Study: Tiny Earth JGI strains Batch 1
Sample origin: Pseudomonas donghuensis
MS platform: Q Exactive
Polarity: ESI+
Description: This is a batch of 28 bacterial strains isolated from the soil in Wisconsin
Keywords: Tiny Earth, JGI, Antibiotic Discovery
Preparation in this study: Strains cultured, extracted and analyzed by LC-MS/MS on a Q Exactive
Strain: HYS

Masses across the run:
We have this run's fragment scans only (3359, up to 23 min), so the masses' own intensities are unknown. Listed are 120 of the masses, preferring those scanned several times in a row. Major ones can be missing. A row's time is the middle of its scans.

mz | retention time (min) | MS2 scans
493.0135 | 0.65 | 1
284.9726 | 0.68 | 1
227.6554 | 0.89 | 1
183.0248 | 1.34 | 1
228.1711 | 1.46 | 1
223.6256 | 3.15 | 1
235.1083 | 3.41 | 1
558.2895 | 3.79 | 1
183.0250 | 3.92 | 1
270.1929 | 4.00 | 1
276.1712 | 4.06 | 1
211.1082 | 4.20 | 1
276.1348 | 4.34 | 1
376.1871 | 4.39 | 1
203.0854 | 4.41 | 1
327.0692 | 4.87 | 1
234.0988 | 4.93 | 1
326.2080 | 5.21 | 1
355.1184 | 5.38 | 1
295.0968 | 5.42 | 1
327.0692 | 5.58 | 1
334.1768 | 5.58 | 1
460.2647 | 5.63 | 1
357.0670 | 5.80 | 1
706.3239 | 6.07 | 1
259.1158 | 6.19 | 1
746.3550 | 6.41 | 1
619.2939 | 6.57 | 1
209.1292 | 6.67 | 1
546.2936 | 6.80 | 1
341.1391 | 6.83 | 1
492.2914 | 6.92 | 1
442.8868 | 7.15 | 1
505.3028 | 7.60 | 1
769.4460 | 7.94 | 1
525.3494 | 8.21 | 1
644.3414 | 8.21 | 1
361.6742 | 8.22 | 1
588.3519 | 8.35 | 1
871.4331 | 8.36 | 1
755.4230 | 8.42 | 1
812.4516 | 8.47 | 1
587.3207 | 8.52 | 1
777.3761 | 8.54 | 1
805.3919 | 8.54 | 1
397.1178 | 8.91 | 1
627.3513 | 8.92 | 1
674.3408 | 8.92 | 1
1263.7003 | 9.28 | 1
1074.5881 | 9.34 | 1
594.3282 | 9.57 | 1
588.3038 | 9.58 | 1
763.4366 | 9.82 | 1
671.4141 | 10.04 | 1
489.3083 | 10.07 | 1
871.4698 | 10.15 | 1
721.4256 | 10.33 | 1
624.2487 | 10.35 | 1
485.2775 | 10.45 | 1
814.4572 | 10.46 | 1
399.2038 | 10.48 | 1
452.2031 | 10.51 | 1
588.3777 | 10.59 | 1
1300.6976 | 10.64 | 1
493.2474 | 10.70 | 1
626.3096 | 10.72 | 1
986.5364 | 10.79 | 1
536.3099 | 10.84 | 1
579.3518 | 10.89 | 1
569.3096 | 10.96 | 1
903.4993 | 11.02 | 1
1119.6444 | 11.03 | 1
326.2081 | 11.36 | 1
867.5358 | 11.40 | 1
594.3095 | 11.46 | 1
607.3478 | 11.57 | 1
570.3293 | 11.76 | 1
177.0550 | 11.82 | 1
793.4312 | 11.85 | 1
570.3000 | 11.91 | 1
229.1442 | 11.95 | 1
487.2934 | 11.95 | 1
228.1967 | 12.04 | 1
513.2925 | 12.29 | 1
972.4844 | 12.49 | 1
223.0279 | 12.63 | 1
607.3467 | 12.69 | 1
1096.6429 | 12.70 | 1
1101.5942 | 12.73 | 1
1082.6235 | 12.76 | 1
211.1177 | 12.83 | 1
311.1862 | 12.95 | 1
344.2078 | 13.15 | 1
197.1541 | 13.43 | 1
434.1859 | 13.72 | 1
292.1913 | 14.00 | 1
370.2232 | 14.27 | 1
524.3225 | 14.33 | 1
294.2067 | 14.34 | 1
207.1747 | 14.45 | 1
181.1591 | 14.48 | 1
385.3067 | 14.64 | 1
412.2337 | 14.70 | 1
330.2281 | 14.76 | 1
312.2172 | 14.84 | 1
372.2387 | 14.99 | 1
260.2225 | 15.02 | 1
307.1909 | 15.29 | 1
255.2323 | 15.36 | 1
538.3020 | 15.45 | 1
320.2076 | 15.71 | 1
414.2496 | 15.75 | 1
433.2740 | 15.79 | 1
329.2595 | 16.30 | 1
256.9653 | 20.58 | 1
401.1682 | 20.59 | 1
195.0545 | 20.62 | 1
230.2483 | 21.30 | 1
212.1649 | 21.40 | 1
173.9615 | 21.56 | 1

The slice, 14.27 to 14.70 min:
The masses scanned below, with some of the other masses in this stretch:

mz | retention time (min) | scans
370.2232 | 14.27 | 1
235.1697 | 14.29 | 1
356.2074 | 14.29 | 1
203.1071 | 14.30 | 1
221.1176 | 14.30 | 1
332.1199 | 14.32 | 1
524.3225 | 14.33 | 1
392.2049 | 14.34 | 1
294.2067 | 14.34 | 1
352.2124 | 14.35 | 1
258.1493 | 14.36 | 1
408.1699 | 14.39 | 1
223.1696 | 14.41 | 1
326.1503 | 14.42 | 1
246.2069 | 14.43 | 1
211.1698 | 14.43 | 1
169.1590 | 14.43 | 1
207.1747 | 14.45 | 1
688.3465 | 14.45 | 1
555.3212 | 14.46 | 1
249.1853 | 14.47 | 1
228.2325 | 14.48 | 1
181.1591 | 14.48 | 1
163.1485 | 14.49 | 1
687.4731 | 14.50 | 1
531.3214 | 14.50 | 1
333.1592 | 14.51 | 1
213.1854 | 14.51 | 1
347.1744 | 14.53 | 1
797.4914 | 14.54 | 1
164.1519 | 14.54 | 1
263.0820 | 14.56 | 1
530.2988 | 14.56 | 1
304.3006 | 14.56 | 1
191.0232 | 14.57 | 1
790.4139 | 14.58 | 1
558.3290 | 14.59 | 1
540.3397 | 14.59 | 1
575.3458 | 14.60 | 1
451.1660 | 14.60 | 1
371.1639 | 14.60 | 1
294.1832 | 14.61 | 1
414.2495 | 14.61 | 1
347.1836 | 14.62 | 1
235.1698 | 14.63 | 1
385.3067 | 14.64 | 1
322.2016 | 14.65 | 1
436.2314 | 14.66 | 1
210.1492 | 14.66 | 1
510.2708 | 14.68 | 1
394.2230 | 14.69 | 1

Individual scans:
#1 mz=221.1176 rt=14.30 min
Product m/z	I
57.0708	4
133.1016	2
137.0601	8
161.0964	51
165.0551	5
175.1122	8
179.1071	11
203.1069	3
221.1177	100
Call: Likely formula C13H16O3 ([M+H]+, ion C13H17O3+). Confidence 0.80.
Annotated peaks:
57.0708 C4H9+
137.0601 C8H9O2+ (C5H8O lost)
161.0964 C11H13O+ (C2H4O2 lost)
165.0551 C9H9O3+ (C4H8 lost)
175.1122 C12H15O+ (CH2O2 lost)
179.1071 C11H15O2+ (C2H2O lost)
203.1069 C13H15O2+ (H2O lost)
221.1177 precursor
Candidates for C13H16O3 [M+H]+, with the chance of each:
CC(=O)C=CC12OC1(C)C=CC(=O)C2(C)C: 0.15
7-tert-butyl-1-oxaspiro[4.5]deca-6,9-diene-2,8-dione, CC(C)(C)C1=CC2(C=CC1=O)CCC(=O)O2: 0.05
none of these: 0.80

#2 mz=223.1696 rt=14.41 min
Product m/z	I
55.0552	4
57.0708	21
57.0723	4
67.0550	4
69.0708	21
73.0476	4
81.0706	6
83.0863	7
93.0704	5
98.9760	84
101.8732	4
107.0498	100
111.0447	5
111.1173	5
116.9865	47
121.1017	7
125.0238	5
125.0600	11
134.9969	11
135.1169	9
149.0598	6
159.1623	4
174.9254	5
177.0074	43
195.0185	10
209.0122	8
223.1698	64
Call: Likely formula C14H22O2 ([M+H]+, ion C14H23O2+).

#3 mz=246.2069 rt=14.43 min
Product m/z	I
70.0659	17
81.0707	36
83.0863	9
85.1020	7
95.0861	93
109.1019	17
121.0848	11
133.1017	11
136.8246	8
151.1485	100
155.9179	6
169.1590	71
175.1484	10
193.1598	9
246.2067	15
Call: Likely formula C13H24O3 ([M+NH4]+, ion C13H28NO3+). Confidence 0.96.
Annotated peaks:
81.0707 C6H9+
83.0863 C6H11+
85.1020 C6H13+
95.0861 C7H11+
109.1019 C8H13+
133.1017 C10H13+
151.1485 C11H19+
169.1590 C11H21O+ (C2H7NO2 lost)
175.1484 C13H19+
193.1598 C13H21O+ (2 H2O + NH3 lost)
246.2067 precursor
Candidates for C13H24O3 [M+NH4]+, with the chance of each:
acetyl undecanoate, CCCCCCCCCCC(=O)OC(C)=O: 0.24
10-oxoundecyl acetate, CC(=O)CCCCCCCCCOC(C)=O: 0.15
11-oxoundecyl acetate, CC(=O)OCCCCCCCCCCC=O: 0.10
CC(=O)CCCCCCCC(C)OC(C)=O (in silico): 0.03
none of these: 0.48

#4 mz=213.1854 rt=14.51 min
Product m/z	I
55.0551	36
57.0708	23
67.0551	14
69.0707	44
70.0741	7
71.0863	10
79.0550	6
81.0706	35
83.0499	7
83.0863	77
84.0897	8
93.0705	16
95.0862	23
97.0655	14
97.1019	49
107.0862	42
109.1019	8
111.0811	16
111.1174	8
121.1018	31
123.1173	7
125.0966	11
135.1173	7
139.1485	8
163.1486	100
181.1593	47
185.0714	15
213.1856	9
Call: The ion is C13H25O2+. Confidence 1.00.
Annotated peaks:
55.0551 C4H7+
57.0708 C4H9+
67.0551 C5H7+
69.0707 C5H9+
71.0863 C5H11+
79.0550 C6H7+
81.0706 C6H9+
83.0499 C5H7O+
83.0863 C6H11+
93.0705 C7H9+
95.0862 C7H11+
97.0655 C6H9O+
97.1019 C7H13+
107.0862 C8H11+
109.1019 C8H13+
111.0811 C7H11O+
111.1174 C8H15+
123.1173 C9H15+ (C4H10O2 lost)
125.0966 C8H13O+ (C5H12O lost)
135.1173 C10H15+
139.1485 C10H19+ (C3H6O2 lost)
163.1486 C12H19+
181.1593 C12H21O+ (CH4O lost)
213.1856 precursor
Candidates for C13H26O3 [M+H-H2O]+, with the chance of each:
methyl 5-hydroxydodecanoate, CCCCCCCC(O)CCCC(=O)OC: 0.07
methyl 10-hydroxydodecanoate, CCC(O)CCCCCCCCC(=O)OC: 0.05
methyl 4-hydroxydodecanoate, CCCCCCCCC(O)CCC(=O)OC: 0.03
none of these: 0.85

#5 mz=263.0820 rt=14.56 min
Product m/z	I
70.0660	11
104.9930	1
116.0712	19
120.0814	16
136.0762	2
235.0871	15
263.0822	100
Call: Ion formula probably C16H11N2O2+. This spectrum alone may not be enough to confirm it.

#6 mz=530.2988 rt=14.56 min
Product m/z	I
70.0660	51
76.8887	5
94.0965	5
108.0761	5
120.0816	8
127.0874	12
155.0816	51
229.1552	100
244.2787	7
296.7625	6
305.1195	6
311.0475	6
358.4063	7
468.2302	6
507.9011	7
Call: [M+H]+ of C27H39N5O6; a weak lead is CCC(C)C(NC(=O)C1CCCN1C(=O)C(Cc1ccccc1)NC(=O)C1CCCN1C(=O)CN)C(=O)O or something close to it. Confidence 0.52. Likely class: Polypeptides.
Annotated peaks:
70.0660 C4H8N+
120.0816 C8H10N+
127.0874 C6H11N2O+
155.0816 C7H11N2O2+
229.1552 C11H21N2O3+
Candidates for C27H39N5O6 [M+H]+, with the chance of each:
CCC(C)C(NC(=O)C1CCCN1C(=O)C(Cc1ccccc1)NC(=O)C1CCCN1C(=O)CN)C(=O)O: 0.29
CC(C)CC(NC(=O)C1CCCN1C(=O)C(Cc1ccccc1)NC(=O)C1CCCN1C(=O)CN)C(=O)O: 0.21
none of these: 0.50

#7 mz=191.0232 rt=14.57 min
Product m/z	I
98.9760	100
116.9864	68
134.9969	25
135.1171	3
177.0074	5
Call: Probably not a sample metabolite as such: calcium adduct ion, CaC5H11O5+. Confidence 0.88.

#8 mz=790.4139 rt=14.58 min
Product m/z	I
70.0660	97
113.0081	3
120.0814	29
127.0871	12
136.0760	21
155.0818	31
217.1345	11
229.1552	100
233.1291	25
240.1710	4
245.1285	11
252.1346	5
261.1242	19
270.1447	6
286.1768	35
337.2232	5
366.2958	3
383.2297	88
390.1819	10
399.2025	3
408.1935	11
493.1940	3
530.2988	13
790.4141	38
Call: [M+H]+ of C41H55N7O9; probably CCC(C)C(NC(=O)C1CCCN1C(=O)CNC(=O)C1CCCN1C(=O)C(Cc1ccccc1)NC(=O)C1CCCN1C(=O)C(N)Cc1ccc(O)cc1)C(=O)O or a near isomer. Confidence 0.72.
Annotated peaks:
70.0660 C4H8N+
120.0814 C8H10N+
127.0871 C6H11N2O+
136.0760 C8H10NO+
155.0818 C7H11N2O2+
217.1345 C13H17N2O+
229.1552 C11H21N2O3+
233.1291 C13H17N2O2+
245.1285 C14H17N2O2+
252.1346 C12H18N3O3+
261.1242 C14H17N2O3+
286.1768 C13H24N3O4+
337.2232 C16H33O7+
390.1819 C23H24N3O3+
530.2988 C27H40N5O6+
790.4141 precursor

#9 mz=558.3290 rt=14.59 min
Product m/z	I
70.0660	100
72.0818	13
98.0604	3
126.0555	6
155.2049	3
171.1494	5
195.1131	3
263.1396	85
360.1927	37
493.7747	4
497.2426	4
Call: [M+H]+ of C29H43N5O6; a weak lead is CC(C)C(N)C(=O)NC(C(=O)N1CCCC1C(=O)N1CCCC1C(=O)NC(Cc1ccccc1)C(=O)O)C(C)C or something close to it. Confidence 0.53. Likely class: Polypeptides.
Annotated peaks:
70.0660 C4H8N+
72.0818 C4H10N+
126.0555 C6H8NO2+
171.1494 C9H19N2O+
263.1396 C14H19N2O3+
360.1927 C19H26N3O4+
Candidates for C29H43N5O6 [M+H]+, with the chance of each:
CC(C)C(N)C(=O)NC(C(=O)N1CCCC1C(=O)N1CCCC1C(=O)NC(Cc1ccccc1)C(=O)O)C(C)C: 0.45
none of these: 0.55

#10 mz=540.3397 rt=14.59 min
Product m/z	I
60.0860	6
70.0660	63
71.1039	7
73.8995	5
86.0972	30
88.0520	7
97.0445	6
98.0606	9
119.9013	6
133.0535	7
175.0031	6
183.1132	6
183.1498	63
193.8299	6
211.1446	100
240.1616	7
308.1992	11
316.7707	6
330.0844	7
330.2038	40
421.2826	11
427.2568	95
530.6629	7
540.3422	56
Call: [M+H]+ of C26H45N5O7; a weak lead is CCC(C)C(N)C(=O)N1CCCC1C(=O)N1CCCC1C(=O)NC(CC(C)C)C(=O)NC(C(=O)O)C(C)O or something close to it. Confidence 0.52. Likely class: Polypeptides.
Annotated peaks:
70.0660 C4H8N+
86.0972 C5H12N+
98.0606 C5H8NO+
183.1132 C9H15N2O2+
183.1498 C10H19N2O+
211.1446 C11H19N2O2+
308.1992 C18H28O4+•
330.2038 C15H28N3O5+
421.2826 C22H37N4O4+
427.2568 C20H35N4O6+
540.3422 precursor
Candidates for C26H45N5O7 [M+H]+, with the chance of each:
CCC(C)C(N)C(=O)N1CCCC1C(=O)N1CCCC1C(=O)NC(CC(C)C)C(=O)NC(C(=O)O)C(C)O: 0.28
CCC(C)C(N)C(=O)N1CCCC1C(=O)N1CCCC1C(=O)NC(C(=O)NC(C(=O)O)C(C)O)C(C)CC (in silico): 0.03
CC(C)CC(N)C(=O)N1CCCC1C(=O)N1CCCC1C(=O)NC(CC(C)C)C(=O)NC(C(=O)O)C(C)O (in silico): 0.03
none of these: 0.66

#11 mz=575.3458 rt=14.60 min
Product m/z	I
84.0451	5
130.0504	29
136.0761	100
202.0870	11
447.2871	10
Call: Fragments with one fitting formula: 136.0761 C8H10NO+, 130.0504 C5H8NO3+. Commonly read as 136.0761 (tyrosine immonium), though other structures fit. No confident formula. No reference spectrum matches.

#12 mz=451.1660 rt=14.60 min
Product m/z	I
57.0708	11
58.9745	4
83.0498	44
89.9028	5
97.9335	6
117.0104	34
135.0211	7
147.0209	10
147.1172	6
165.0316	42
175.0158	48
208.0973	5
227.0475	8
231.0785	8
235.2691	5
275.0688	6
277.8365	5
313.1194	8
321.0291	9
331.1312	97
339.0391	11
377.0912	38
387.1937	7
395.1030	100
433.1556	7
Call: Ion formula probably C19H33O8P2+. Confidence 0.61.
Annotated peaks:
57.0708 C4H9+
83.0498 C5H7O+
135.0211 C4H8O3P+
147.0209 C5H8O3P+
147.1172 C11H15+
165.0316 C5H10O4P+
175.0158 C6H8O4P+
227.0475 C10H12O4P+
231.0785 C10H16O4P+
321.0291 C11H15O7P2+
395.1030 C15H25O8P2+ (C4H8 lost)
433.1556 C19H31O7P2+ (H2O lost)

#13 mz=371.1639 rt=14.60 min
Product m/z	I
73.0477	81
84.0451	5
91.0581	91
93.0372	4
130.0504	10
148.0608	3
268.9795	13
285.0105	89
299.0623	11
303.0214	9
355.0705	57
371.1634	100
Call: Likely siloxane background ion. Confidence 0.95.

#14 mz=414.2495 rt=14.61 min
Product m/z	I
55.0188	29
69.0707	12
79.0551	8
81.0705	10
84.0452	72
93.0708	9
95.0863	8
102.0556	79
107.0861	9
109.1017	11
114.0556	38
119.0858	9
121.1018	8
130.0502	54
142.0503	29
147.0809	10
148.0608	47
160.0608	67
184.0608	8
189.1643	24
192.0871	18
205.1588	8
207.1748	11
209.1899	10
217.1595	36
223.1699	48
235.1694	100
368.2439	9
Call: The ion is C21H36NO7+. Confidence 1.00.
Annotated peaks:
55.0188 C3H3O+
69.0707 C5H9+
79.0551 C6H7+
81.0705 C6H9+
84.0452 C4H6NO+
93.0708 C7H9+
95.0863 C7H11+
102.0556 C4H8NO2+
107.0861 C8H11+
109.1017 C8H13+
114.0556 C5H8NO2+
119.0858 C9H11+
121.1018 C9H13+
130.0502 C5H8NO3+
142.0503 C6H8NO3+
147.0809 C10H11O+
148.0608 C5H10NO4+
160.0608 C6H10NO4+
184.0608 C8H10NO4+
189.1643 C14H21+
192.0871 C7H14NO5+
205.1588 C14H21O+
207.1748 C14H23O+
209.1899 C14H25O+
217.1595 C15H21O+
223.1699 C14H23O2+
235.1694 C15H23O2+
368.2439 C20H34NO5+ (CH2O2 lost)

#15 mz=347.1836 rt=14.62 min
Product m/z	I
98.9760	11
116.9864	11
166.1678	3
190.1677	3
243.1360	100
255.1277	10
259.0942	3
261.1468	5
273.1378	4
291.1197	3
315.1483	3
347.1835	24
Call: Likely formula C18H28O5 ([M+Na]+, ion C18H28NaO5+). Confidence 0.70.
Annotated peaks:
243.1360 C14H20NaO2+
261.1468 C14H22NaO3+ (C4H6O2 lost)
347.1835 precursor

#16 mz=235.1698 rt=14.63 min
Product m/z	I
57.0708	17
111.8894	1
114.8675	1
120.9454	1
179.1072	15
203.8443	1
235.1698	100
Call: Tentatively 3,5-Ditert-butyl-4-hydroxybenzaldehyde, CC(C)(C)c1cc(C=O)cc(C(C)(C)C)c1O (C15H22O2, [M+H]+). Confidence 0.53.
Annotated peaks:
57.0708 C4H9+
179.1072 C11H15O2+ (C4H8 lost)
235.1698 precursor
Candidates for C15H22O2 [M+H]+, with the chance of each:
3,5-Ditert-butyl-4-hydroxybenzaldehyde, CC(C)(C)c1cc(C=O)cc(C(C)(C)C)c1O: 0.53
3,5-Di-tert-butylsalicylaldehyde, CC(C)(C)c1cc(C=O)c(O)c(C(C)(C)C)c1: 0.05
none of these: 0.42

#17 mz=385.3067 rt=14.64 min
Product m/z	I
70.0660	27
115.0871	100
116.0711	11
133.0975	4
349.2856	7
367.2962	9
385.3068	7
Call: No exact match. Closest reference: FA 16:1 amide of ornithine ([M+H]+ 369.3112), shifted by +15.9949 (+O). (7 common, 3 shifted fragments) So [M+H]+ of C21H40N2O4. Suggests an extra oxygen (hydroxylated or oxidized form). The formula is firmer than the structure.
Annotated peaks:
70.0660 C4H8N+
115.0871 C5H11N2O+
116.0711 C5H10NO2+
133.0975 C5H13N2O2+
349.2856 C21H37N2O2+ (2 H2O lost)
367.2962 C21H39N2O3+ (H2O lost)
385.3068 precursor

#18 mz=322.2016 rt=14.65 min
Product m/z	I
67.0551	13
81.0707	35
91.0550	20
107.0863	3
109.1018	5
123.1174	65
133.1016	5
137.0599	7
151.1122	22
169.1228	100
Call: Likely formula C18H24O4 ([M+NH4]+, ion C18H28NO4+). Confidence 0.99.
Annotated peaks:
67.0551 C5H7+
81.0707 C6H9+
91.0550 C7H7+
109.1018 C8H13+
123.1174 C9H15+
133.1016 C10H13+
137.0599 C8H9O2+
151.1122 C10H15O+
169.1228 C10H17O2+

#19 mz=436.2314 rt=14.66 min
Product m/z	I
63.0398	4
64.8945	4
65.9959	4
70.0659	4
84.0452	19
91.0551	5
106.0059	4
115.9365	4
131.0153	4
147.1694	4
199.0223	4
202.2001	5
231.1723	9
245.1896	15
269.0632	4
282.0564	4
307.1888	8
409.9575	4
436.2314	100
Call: Likely formula C21H35NO7 ([M+Na]+, ion C21H35NNaO7+). Another ion of the same compound would help confirm this. Confidence 0.78.
Annotated peaks:
65.9959 CHNNaO+
70.0659 C4H8N+
84.0452 C4H6NO+
91.0551 C7H7+
199.0223 C6H8NaO6+
231.1723 C14H24NaO+
269.0632 C10H14NaO7+
307.1888 C16H28NaO4+
436.2314 precursor

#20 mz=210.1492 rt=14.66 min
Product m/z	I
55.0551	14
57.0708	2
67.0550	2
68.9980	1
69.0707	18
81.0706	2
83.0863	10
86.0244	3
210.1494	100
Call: Likely formula C12H19NO2 ([M+H]+, ion C12H20NO2+). Confidence 0.87.
Annotated peaks:
55.0551 C4H7+
57.0708 C4H9+
67.0550 C5H7+
69.0707 C5H9+
81.0706 C6H9+
83.0863 C6H11+
86.0244 C3H4NO2+
210.1494 precursor

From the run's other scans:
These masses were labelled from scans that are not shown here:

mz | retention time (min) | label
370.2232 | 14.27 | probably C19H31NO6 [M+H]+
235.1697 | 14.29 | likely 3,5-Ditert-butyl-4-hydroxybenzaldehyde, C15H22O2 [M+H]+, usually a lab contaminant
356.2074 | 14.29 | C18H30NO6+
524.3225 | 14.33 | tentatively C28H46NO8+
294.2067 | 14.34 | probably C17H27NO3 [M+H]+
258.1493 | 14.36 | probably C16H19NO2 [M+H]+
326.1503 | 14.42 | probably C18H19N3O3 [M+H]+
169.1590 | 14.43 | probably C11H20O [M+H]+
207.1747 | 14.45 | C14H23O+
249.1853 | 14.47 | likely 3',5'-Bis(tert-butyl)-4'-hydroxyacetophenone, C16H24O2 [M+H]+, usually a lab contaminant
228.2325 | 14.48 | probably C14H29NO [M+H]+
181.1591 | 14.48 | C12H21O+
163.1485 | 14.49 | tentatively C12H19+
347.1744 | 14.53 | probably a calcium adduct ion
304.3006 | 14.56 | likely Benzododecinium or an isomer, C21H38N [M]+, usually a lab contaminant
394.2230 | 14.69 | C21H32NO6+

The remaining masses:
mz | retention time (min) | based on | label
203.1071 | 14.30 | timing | probably [M+H-H2O]+ of the molecule that gives 221.1176 (C13H16O3)
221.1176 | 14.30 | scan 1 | probably C13H16O3 [M+H]+
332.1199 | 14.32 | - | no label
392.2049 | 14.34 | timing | probably [M+Na]+ of the molecule that gives 370.2232 (C19H31NO6)
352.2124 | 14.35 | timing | probably [M+H-H2O]+ of the molecule that gives 370.2232 (C19H31NO6)
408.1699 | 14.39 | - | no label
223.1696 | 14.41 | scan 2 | probably C14H22O2 [M+H]+
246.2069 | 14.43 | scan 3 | probably C13H24O3 [M+NH4]+
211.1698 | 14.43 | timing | probably [M+H-H2O]+ of the molecule that gives 246.2069 (C13H24O3)
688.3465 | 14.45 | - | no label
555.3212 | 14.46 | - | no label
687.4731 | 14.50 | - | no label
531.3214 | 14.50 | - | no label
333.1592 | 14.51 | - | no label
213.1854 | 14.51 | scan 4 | C13H25O2+
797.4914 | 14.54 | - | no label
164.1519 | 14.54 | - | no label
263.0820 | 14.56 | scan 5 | tentatively C16H11N2O2+
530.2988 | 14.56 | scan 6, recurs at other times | tentatively CCC(C)C(NC(=O)C1CCCN1C(=O)C(Cc1ccccc1)NC(=O)C1CCCN1C(=O)CN)C(=O)O or an isomer, C27H39N5O6 [M+H]+ (perhaps background, or a peak's tail)
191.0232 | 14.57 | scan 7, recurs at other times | probably a calcium adduct ion (perhaps background, or a peak's tail)
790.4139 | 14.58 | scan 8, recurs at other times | likely CCC(C)C(NC(=O)C1CCCN1C(=O)CNC(=O)C1CCCN1C(=O)C(Cc1ccccc1)NC(=O)C1CCCN1C(=O)C(N)Cc1ccc(O)cc1)C(=O)O or an isomer, C41H55N7O9 [M+H]+ (perhaps background, or a peak's tail)
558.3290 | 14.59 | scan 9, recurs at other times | tentatively CC(C)C(N)C(=O)NC(C(=O)N1CCCC1C(=O)N1CCCC1C(=O)NC(Cc1ccccc1)C(=O)O)C(C)C or an isomer, C29H43N5O6 [M+H]+ (perhaps background, or a peak's tail)
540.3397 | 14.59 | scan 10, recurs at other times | tentatively CCC(C)C(N)C(=O)N1CCCC1C(=O)N1CCCC1C(=O)NC(CC(C)C)C(=O)NC(C(=O)O)C(C)O or an isomer, C26H45N5O7 [M+H]+ (perhaps background, or a peak's tail)
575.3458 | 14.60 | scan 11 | no label
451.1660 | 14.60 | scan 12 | tentatively C19H33O8P2+
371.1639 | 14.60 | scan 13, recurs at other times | probably a siloxane background ion (perhaps background, or a peak's tail)
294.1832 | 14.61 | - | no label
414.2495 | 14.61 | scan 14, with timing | probably [M+H]+ of the molecule that gives 436.2314 (C21H35NO7)
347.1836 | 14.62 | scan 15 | probably C18H28O5 [M+Na]+
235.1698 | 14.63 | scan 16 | tentatively 3,5-Ditert-butyl-4-hydroxybenzaldehyde, C15H22O2 [M+H]+, usually a lab contaminant
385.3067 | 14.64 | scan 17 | probably C21H40N2O4 [M+H]+
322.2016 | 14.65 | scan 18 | probably C18H24O4 [M+NH4]+
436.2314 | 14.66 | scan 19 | probably C21H35NO7 [M+Na]+
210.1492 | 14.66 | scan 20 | probably C12H19NO2 [M+H]+
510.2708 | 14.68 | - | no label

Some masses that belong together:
- At 14.27 min, 3 masses probably come from one molecule, C19H31NO6: 370.2232 [M+H]+, 392.2049 [M+Na]+ and 352.2124 [M+H-H2O]+.
- At 14.30 min, 2 masses probably come from one molecule, C13H16O3: 221.1176 [M+H]+ and 203.1071 [M+H-H2O]+.
- At 14.43 min, 2 masses probably come from one molecule, C13H24O3: 246.2069 [M+NH4]+ and 211.1698 [M+H-H2O]+.
- At 14.66 min, 2 masses probably come from one molecule, C21H35NO7: 436.2314 [M+Na]+ and 414.2495 [M+H]+.